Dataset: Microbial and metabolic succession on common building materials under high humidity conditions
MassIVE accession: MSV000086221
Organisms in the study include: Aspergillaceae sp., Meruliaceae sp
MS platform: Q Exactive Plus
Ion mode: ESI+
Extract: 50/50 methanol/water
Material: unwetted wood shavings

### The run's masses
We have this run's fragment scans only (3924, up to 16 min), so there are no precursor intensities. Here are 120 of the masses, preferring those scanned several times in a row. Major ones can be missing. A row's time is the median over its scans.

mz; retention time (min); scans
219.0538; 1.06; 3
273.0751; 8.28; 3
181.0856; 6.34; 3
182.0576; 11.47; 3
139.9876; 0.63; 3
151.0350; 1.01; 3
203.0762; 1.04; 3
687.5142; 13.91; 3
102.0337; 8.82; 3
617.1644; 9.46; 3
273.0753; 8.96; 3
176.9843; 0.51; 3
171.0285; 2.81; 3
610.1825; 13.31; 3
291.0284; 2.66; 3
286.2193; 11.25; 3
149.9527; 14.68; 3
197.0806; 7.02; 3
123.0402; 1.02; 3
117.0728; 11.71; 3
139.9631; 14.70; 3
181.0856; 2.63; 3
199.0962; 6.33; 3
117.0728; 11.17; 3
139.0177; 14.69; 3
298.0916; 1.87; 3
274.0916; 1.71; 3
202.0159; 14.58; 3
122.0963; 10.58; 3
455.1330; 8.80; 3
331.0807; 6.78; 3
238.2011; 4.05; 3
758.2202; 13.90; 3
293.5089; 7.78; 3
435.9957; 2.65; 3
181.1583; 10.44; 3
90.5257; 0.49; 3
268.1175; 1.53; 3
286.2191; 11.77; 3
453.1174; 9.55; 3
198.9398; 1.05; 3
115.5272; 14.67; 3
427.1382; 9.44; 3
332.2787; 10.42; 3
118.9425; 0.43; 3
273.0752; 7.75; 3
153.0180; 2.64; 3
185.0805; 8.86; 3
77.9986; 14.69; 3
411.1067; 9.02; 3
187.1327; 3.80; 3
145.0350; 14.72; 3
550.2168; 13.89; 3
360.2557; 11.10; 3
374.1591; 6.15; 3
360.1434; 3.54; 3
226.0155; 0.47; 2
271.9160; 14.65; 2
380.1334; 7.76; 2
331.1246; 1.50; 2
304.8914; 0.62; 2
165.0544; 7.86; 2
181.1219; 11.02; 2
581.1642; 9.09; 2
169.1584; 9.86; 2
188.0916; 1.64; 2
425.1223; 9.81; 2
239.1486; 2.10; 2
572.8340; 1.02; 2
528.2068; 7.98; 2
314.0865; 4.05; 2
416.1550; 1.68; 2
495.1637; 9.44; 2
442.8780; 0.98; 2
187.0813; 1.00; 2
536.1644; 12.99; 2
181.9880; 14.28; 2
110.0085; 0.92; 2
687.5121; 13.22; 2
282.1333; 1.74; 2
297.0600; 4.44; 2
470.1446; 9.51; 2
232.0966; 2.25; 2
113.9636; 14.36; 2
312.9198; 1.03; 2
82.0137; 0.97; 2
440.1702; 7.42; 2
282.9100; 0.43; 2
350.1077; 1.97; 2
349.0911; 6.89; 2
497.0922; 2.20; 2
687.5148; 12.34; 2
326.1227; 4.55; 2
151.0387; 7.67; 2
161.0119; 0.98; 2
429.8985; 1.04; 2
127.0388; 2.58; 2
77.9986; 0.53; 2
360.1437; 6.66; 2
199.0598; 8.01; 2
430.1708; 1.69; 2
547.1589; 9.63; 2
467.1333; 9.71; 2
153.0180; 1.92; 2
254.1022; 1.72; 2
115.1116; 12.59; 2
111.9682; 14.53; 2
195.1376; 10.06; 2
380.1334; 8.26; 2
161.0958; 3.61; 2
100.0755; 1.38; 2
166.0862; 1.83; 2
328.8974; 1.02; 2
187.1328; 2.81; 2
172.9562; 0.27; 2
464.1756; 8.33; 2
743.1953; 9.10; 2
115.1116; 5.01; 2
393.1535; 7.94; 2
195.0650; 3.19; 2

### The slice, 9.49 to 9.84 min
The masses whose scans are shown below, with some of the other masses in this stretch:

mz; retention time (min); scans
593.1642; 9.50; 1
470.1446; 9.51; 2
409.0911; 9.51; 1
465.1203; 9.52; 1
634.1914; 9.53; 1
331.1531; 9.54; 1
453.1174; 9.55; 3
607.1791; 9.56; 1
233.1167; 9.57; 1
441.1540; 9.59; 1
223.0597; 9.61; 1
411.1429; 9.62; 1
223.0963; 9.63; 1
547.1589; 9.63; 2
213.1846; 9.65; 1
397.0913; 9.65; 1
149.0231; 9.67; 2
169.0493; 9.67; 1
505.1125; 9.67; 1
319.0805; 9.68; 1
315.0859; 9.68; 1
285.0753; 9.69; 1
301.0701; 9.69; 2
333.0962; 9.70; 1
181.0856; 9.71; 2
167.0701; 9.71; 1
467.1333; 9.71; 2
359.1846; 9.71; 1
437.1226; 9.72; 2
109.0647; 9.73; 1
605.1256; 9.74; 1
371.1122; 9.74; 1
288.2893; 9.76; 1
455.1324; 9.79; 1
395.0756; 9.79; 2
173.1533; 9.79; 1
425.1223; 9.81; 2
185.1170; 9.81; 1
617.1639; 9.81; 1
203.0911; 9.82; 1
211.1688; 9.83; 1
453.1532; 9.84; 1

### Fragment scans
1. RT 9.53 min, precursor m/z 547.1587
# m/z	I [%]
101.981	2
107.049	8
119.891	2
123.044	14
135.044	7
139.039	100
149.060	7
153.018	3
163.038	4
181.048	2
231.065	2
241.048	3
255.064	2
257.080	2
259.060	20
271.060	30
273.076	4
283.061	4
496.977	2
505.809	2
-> Composition C30H27O10+; not identified further. (p = 0.96). Likely class: Flavonoids.
Assigned peaks: 283.061 C16H11O5+; 273.076 C15H13O5+; 271.060 C15H11O5+; 259.060 C14H11O5+; 149.060 C9H9O2+; 139.039 C7H7O3+; 135.044 C8H7O2+; 123.044 C7H7O2+; 107.049 C7H7O+

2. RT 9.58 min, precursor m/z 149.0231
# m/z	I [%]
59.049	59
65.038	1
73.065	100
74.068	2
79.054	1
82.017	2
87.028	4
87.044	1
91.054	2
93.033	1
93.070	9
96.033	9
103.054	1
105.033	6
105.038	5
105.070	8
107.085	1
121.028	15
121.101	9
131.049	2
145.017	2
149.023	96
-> Tentative composition C8H5O3+. The call may need more than this one scan.

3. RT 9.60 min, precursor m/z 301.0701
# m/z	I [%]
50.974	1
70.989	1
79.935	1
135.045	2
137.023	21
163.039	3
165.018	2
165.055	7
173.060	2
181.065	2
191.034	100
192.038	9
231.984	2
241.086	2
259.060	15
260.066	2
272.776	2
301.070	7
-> Composition C16H13O6+; not identified further. Possibly formed in the source. (p = 1.00).
Assigned peaks: 301.070 precursor; 259.060 C14H11O5+ loss of C2H2O; 191.034 C10H7O4+ loss of C6H6O2; 165.055 C9H9O3+ loss of C7H4O3; 137.023 C7H5O3+ loss of C9H8O3

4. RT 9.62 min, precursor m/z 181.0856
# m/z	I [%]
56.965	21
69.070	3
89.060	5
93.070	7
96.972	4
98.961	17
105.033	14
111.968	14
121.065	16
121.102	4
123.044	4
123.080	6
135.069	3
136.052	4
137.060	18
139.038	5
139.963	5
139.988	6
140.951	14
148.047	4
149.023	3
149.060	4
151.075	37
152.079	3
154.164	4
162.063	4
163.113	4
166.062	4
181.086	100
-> Likely formula C10H12O3 ([M+H]+, ion C10H13O3+). (p = 0.80).
Assigned peaks: 181.086 precursor; 166.062 C9H10O3+•; 151.075 C9H11O2+ loss of CH2O; 149.060 C9H9O2+ loss of CH4O; 139.038 C7H7O3+ loss of C3H6; 137.060 C8H9O2+ loss of C2H4O; 136.052 C8H8O2+•; 123.080 C8H11O+ loss of C2H2O2; 123.044 C7H7O2+ loss of C3H6O; 121.065 C8H9O+ loss of C2H4O2; 105.033 C7H5O+ loss of C3H8O2; 93.070 C7H9+ loss of C3H4O3; 89.060 C4H9O2+ loss of C6H4O; 69.070 C5H9+ loss of C5H4O3

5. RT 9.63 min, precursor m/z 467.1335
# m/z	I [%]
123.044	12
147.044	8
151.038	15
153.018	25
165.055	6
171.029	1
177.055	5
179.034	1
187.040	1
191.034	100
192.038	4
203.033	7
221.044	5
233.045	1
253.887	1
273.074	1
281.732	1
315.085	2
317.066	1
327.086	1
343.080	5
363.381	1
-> Likely formula C25H22O9 ([M+H]+, ion C25H23O9+). (p = 0.98). Likely class: Flavonoids.
Candidates for C25H22O9 [M+H]+, with the chance of each: COc1cc(C2CC(=O)Oc3cc(O)c4c(c32)OC(c2ccc(O)c(O)c2)C(O)C4)ccc1O, p=0.11; none of these, p=0.89
Assigned peaks: 343.080 C18H15O7+ loss of C7H8O2; 221.044 C11H9O5+; 203.033 C11H7O4+; 191.034 C10H7O4+; 177.055 C10H9O3+; 165.055 C9H9O3+; 153.018 C7H5O4+; 151.038 C8H7O3+; 147.044 C9H7O2+; 123.044 C7H7O2+

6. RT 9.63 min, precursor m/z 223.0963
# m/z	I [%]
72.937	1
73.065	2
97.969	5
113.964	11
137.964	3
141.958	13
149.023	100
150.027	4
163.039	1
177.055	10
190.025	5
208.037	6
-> Tentatively Diethyl phthalate, CCOC(=O)c1ccccc1C(=O)OCC (C12H14O4, [M+H]+). (p = 0.63). Likely class: Benzene and substituted derivatives.
Candidates for C12H14O4 [M+H]+, with the chance of each: Diethyl phthalate, CCOC(=O)c1ccccc1C(=O)OCC, p=0.63; none of these, p=0.37
Assigned peaks: 177.055 C10H9O3+ loss of C2H6O; 149.023 C8H5O3+ loss of C4H10O

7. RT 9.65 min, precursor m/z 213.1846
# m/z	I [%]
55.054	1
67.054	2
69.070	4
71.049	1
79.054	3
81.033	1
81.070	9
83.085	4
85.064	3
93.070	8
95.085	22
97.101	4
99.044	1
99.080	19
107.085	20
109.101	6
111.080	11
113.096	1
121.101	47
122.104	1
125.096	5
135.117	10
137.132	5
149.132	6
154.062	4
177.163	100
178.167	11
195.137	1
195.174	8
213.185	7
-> Likely formula C13H24O2 ([M+H]+, ion C13H25O2+). (p = 0.87).
Assigned peaks: 213.185 precursor; 195.174 C13H23O+ loss of H2O; 177.163 C13H21+ loss of 2 H2O; 149.132 C11H17+; 137.132 C10H17+ loss of C3H8O2; 135.117 C10H15+; 125.096 C8H13O+ loss of C5H12O; 111.080 C7H11O+ loss of C6H14O; 109.101 C8H13+ loss of C5H12O2; 107.085 C8H11+; 99.080 C6H11O+ loss of C7H14O; 97.101 C7H13+ loss of C6H12O2; 95.085 C7H11+ loss of C6H14O2; 93.070 C7H9+; 81.070 C6H9+ loss of C7H16O2

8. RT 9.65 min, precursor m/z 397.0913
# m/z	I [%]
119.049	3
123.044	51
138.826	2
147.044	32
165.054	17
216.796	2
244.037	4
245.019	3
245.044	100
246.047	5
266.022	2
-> Likely formula C21H16O8 ([M+H]+, ion C21H17O8+). (p = 0.87).
Candidates for C21H16O8 [M+H]+, with the chance of each: Oc1ccc(C2Oc3c(c(O)cc4oc5cc(O)c(O)cc5c34)CC2O)cc1O, p=0.21; none of these, p=0.79
Assigned peaks: 245.044 C13H9O5+ loss of C8H8O3; 165.054 C9H9O3+; 147.044 C9H7O2+; 123.044 C7H7O2+

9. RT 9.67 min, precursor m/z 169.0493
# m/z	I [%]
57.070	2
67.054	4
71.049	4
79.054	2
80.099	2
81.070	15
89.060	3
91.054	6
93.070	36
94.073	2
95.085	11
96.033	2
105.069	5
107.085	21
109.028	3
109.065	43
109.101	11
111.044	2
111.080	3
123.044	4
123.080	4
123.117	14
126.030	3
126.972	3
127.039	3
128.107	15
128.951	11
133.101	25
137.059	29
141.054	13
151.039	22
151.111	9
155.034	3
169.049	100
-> Likely formula C8H8O4 ([M+H]+, ion C8H9O4+).

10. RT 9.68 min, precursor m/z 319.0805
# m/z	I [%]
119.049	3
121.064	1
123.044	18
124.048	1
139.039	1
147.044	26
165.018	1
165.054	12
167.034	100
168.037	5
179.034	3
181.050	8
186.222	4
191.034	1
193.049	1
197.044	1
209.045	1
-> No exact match. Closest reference: 3`,4,4`,5,7-Pentahydroxyflavan, Oc1cc(O)c2c(c1)OC(c1ccc(O)c(O)c1)CC2O ([M+H]+ 291.0863), shifted by +27.9949 (+CO). Ion C16H15O7+, neutral C16H14O7. Treat the relationship as a lead only.
Assigned peaks: 193.049 C10H9O4+ loss of C6H6O3; 191.034 C10H7O4+ loss of C6H8O3; 181.050 C9H9O4+ loss of C7H6O3; 179.034 C9H7O4+ loss of C7H8O3; 167.034 C8H7O4+ loss of C8H8O3; 165.054 C9H9O3+ loss of C7H6O4; 165.018 C8H5O4+ loss of C8H10O3; 147.044 C9H7O2+ loss of C7H8O5; 139.039 C7H7O3+ loss of C9H8O4; 123.044 C7H7O2+ loss of C9H8O5; 119.049 C8H7O+

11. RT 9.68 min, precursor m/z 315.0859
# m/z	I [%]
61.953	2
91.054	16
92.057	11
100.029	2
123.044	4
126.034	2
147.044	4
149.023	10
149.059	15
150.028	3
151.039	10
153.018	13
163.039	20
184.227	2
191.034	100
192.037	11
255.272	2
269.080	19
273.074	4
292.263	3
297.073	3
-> Likely formula C17H14O6 ([M+H]+, ion C17H15O6+). (p = 0.92).
Assigned peaks: 269.080 C16H13O4+ loss of CH2O2; 191.034 C10H7O4+ loss of C7H8O2; 163.039 C9H7O3+ loss of C8H8O3; 153.018 C7H5O4+ loss of C10H10O2; 151.039 C8H7O3+ loss of C9H8O3; 149.059 C9H9O2+ loss of C8H6O4; 149.023 C8H5O3+ loss of C9H10O3; 147.044 C9H7O2+ loss of C8H8O4; 123.044 C7H7O2+ loss of C10H8O4; 91.054 C7H7+

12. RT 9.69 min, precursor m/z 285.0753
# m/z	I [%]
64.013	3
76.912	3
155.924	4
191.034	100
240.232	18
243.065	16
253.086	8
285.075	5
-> Composition C16H13O5+; not identified further. (p = 0.96).
Candidates for C16H12O5 [M+H]+, with the chance of each: O=c1c(Cc2ccc(O)cc2)coc2cc(O)cc(O)c12, p=0.26; O=C1CC(c2ccc(O)cc2)c2cc3c(cc2O1)OCO3, p=0.09; COC(=O)c1ccc2c(c1)C(=O)C(=Cc1ccc(C)o1)O2, p=0.05; none of these, p=0.60
Assigned peaks: 285.075 precursor; 243.065 C14H11O4+ loss of C2H2O; 191.034 C10H7O4+ loss of C6H6O

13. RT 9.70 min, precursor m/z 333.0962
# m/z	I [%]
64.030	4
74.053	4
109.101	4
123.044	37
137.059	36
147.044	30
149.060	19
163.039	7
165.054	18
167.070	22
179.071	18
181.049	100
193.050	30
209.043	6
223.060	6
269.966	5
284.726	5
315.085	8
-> Likely formula C17H16O7 ([M+H]+, ion C17H17O7+). (p = 0.93). Likely class: Flavonoids.
Assigned peaks: 315.085 C17H15O6+ loss of H2O; 223.060 C11H11O5+ loss of C6H6O2; 209.043 C10H9O5+ loss of C7H8O2; 193.050 C10H9O4+ loss of C7H8O3; 181.049 C9H9O4+ loss of C8H8O3; 179.071 C10H11O3+ loss of C7H6O4; 167.070 C9H11O3+ loss of C8H6O4; 165.054 C9H9O3+ loss of C8H8O4; 163.039 C9H7O3+ loss of C8H10O4; 149.060 C9H9O2+ loss of C8H8O5; 147.044 C9H7O2+ loss of C8H10O5; 137.059 C8H9O2+ loss of C9H8O5; 123.044 C7H7O2+

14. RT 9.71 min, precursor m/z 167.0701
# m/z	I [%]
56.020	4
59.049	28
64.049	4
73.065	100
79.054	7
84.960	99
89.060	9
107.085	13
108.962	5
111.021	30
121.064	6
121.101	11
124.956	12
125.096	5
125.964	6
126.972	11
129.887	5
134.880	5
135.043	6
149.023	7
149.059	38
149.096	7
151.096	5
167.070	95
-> Tentative composition C9H11O3+. Possibly formed in the source.

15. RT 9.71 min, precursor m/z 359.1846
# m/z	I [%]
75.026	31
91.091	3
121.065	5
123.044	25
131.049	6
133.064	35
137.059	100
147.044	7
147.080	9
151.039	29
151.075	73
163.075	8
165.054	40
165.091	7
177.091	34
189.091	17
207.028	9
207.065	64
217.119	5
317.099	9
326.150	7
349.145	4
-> Tentatively Malabaricone C, O=C(CCCCCCCCc1ccc(O)c(O)c1)c1c(O)cccc1O (C21H26O5, [M+H]+). (p = 0.50).
Candidates for C21H26O5 [M+H]+, with the chance of each: Malabaricone C, O=C(CCCCCCCCc1ccc(O)c(O)c1)c1c(O)cccc1O, p=0.50; none of these, p=0.50
Assigned peaks: 207.065 C11H11O4+ loss of C10H16O; 207.028 C10H7O5+ loss of C11H20; 189.091 C12H13O2+ loss of C9H14O3; 177.091 C11H13O2+ loss of C10H14O3; 165.091 C10H13O2+ loss of C11H14O3; 165.054 C9H9O3+ loss of C12H18O2; 163.075 C10H11O2+ loss of C11H16O3; 151.075 C9H11O2+; 151.039 C8H7O3+; 147.080 C10H11O+; 147.044 C9H7O2+; 137.059 C8H9O2+; 133.064 C9H9O+; 131.049 C9H7O+; 123.044 C7H7O2+; 121.065 C8H9O+

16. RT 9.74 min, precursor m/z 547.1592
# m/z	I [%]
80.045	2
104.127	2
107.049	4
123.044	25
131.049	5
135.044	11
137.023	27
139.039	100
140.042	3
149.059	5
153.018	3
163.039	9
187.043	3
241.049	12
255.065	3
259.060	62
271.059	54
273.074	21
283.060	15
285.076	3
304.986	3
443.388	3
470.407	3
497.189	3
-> Likely formula C30H26O10 ([M+H]+, ion C30H27O10+). (p = 0.84). Likely class: Flavonoids.
Assigned peaks: 283.060 C16H11O5+; 271.059 C15H11O5+; 259.060 C14H11O5+; 241.049 C14H9O4+; 163.039 C9H7O3+; 149.059 C9H9O2+; 139.039 C7H7O3+; 137.023 C7H5O3+; 135.044 C8H7O2+; 131.049 C9H7O+; 123.044 C7H7O2+; 107.049 C7H7O+

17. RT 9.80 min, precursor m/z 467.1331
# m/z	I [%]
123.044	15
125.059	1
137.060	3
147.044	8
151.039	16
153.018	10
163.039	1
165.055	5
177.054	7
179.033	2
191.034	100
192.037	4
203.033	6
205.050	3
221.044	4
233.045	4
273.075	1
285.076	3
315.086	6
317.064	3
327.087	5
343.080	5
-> Likely formula C25H22O9 ([M+H]+, ion C25H23O9+). (p = 0.98). Likely class: Flavonoids.
Candidates for C25H22O9 [M+H]+, with the chance of each: COc1cc(C2CC(=O)Oc3cc(O)c4c(c32)OC(c2ccc(O)c(O)c2)C(O)C4)ccc1O, p=0.11; none of these, p=0.89
Assigned peaks: 343.080 C18H15O7+ loss of C7H8O2; 327.087 C18H15O6+ loss of C7H8O3; 315.086 C17H15O6+ loss of C8H8O3; 203.033 C11H7O4+; 191.034 C10H7O4+; 177.054 C10H9O3+; 165.055 C9H9O3+; 153.018 C7H5O4+; 151.039 C8H7O3+; 147.044 C9H7O2+; 123.044 C7H7O2+

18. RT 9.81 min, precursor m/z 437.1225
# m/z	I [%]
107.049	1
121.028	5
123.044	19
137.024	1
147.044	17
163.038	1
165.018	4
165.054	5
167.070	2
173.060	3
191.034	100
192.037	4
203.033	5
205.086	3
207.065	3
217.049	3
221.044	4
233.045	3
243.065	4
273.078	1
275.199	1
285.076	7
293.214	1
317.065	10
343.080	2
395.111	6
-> Likely formula C24H20O8 ([M+H]+, ion C24H21O8+). (p = 0.99). Likely class: Flavonoids.
Assigned peaks: 395.111 C22H19O7+ loss of C2H2O; 317.065 C16H13O7+ loss of C8H8O; 285.076 C16H13O5+ loss of C8H8O3; 203.033 C11H7O4+; 191.034 C10H7O4+; 165.054 C9H9O3+; 165.018 C8H5O4+; 147.044 C9H7O2+; 123.044 C7H7O2+; 121.028 C7H5O2+

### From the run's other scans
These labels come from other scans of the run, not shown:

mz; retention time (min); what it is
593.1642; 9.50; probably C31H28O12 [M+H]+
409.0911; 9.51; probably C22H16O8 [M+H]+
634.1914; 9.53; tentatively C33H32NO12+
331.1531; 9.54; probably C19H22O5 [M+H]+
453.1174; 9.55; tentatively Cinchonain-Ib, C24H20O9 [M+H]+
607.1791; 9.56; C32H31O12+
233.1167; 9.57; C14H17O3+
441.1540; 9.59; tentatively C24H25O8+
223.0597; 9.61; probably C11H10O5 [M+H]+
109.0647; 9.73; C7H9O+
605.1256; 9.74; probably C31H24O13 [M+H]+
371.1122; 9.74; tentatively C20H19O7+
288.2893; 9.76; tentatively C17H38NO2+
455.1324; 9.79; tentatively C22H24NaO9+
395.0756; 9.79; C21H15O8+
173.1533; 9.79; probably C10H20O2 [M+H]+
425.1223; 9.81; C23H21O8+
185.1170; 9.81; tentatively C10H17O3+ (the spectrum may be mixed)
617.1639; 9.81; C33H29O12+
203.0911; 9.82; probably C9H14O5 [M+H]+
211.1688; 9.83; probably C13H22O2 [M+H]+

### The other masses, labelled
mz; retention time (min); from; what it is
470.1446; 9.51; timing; probably [M+NH4]+ of the molecule that gives 453.1174 (tentatively Cinchonain-Ib)
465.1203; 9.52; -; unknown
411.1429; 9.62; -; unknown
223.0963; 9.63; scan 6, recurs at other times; tentatively Diethyl phthalate, C12H14O4 [M+H]+, usually a lab contaminant (perhaps background, or a peak's tail)
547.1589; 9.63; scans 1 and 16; probably C30H26O10 [M+H]+
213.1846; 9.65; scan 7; probably C13H24O2 [M+H]+
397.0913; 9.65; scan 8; probably C21H16O8 [M+H]+
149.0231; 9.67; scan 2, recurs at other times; tentatively C8H5O3+ (perhaps background, or a peak's tail)
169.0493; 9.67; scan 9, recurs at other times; probably C8H8O4 [M+H]+ (perhaps background, or a peak's tail)
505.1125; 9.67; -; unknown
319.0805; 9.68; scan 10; probably C16H14O7 [M+H]+
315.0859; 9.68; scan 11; probably C17H14O6 [M+H]+
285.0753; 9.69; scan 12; C16H13O5+
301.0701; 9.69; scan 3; C16H13O6+
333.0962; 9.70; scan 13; probably C17H16O7 [M+H]+
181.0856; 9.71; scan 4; probably C10H12O3 [M+H]+
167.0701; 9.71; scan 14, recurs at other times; tentatively C9H11O3+ (perhaps background, or a peak's tail)
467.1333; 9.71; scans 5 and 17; probably C25H22O9 [M+H]+
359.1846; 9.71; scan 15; tentatively Malabaricone C, C21H26O5 [M+H]+
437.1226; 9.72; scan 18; probably C24H20O8 [M+H]+
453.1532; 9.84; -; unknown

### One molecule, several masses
- At 9.55 min, 2 masses probably come from one molecule, tentatively Cinchonain-Ib (C24H20O9): 453.1174 [M+H]+ and 470.1446 [M+NH4]+.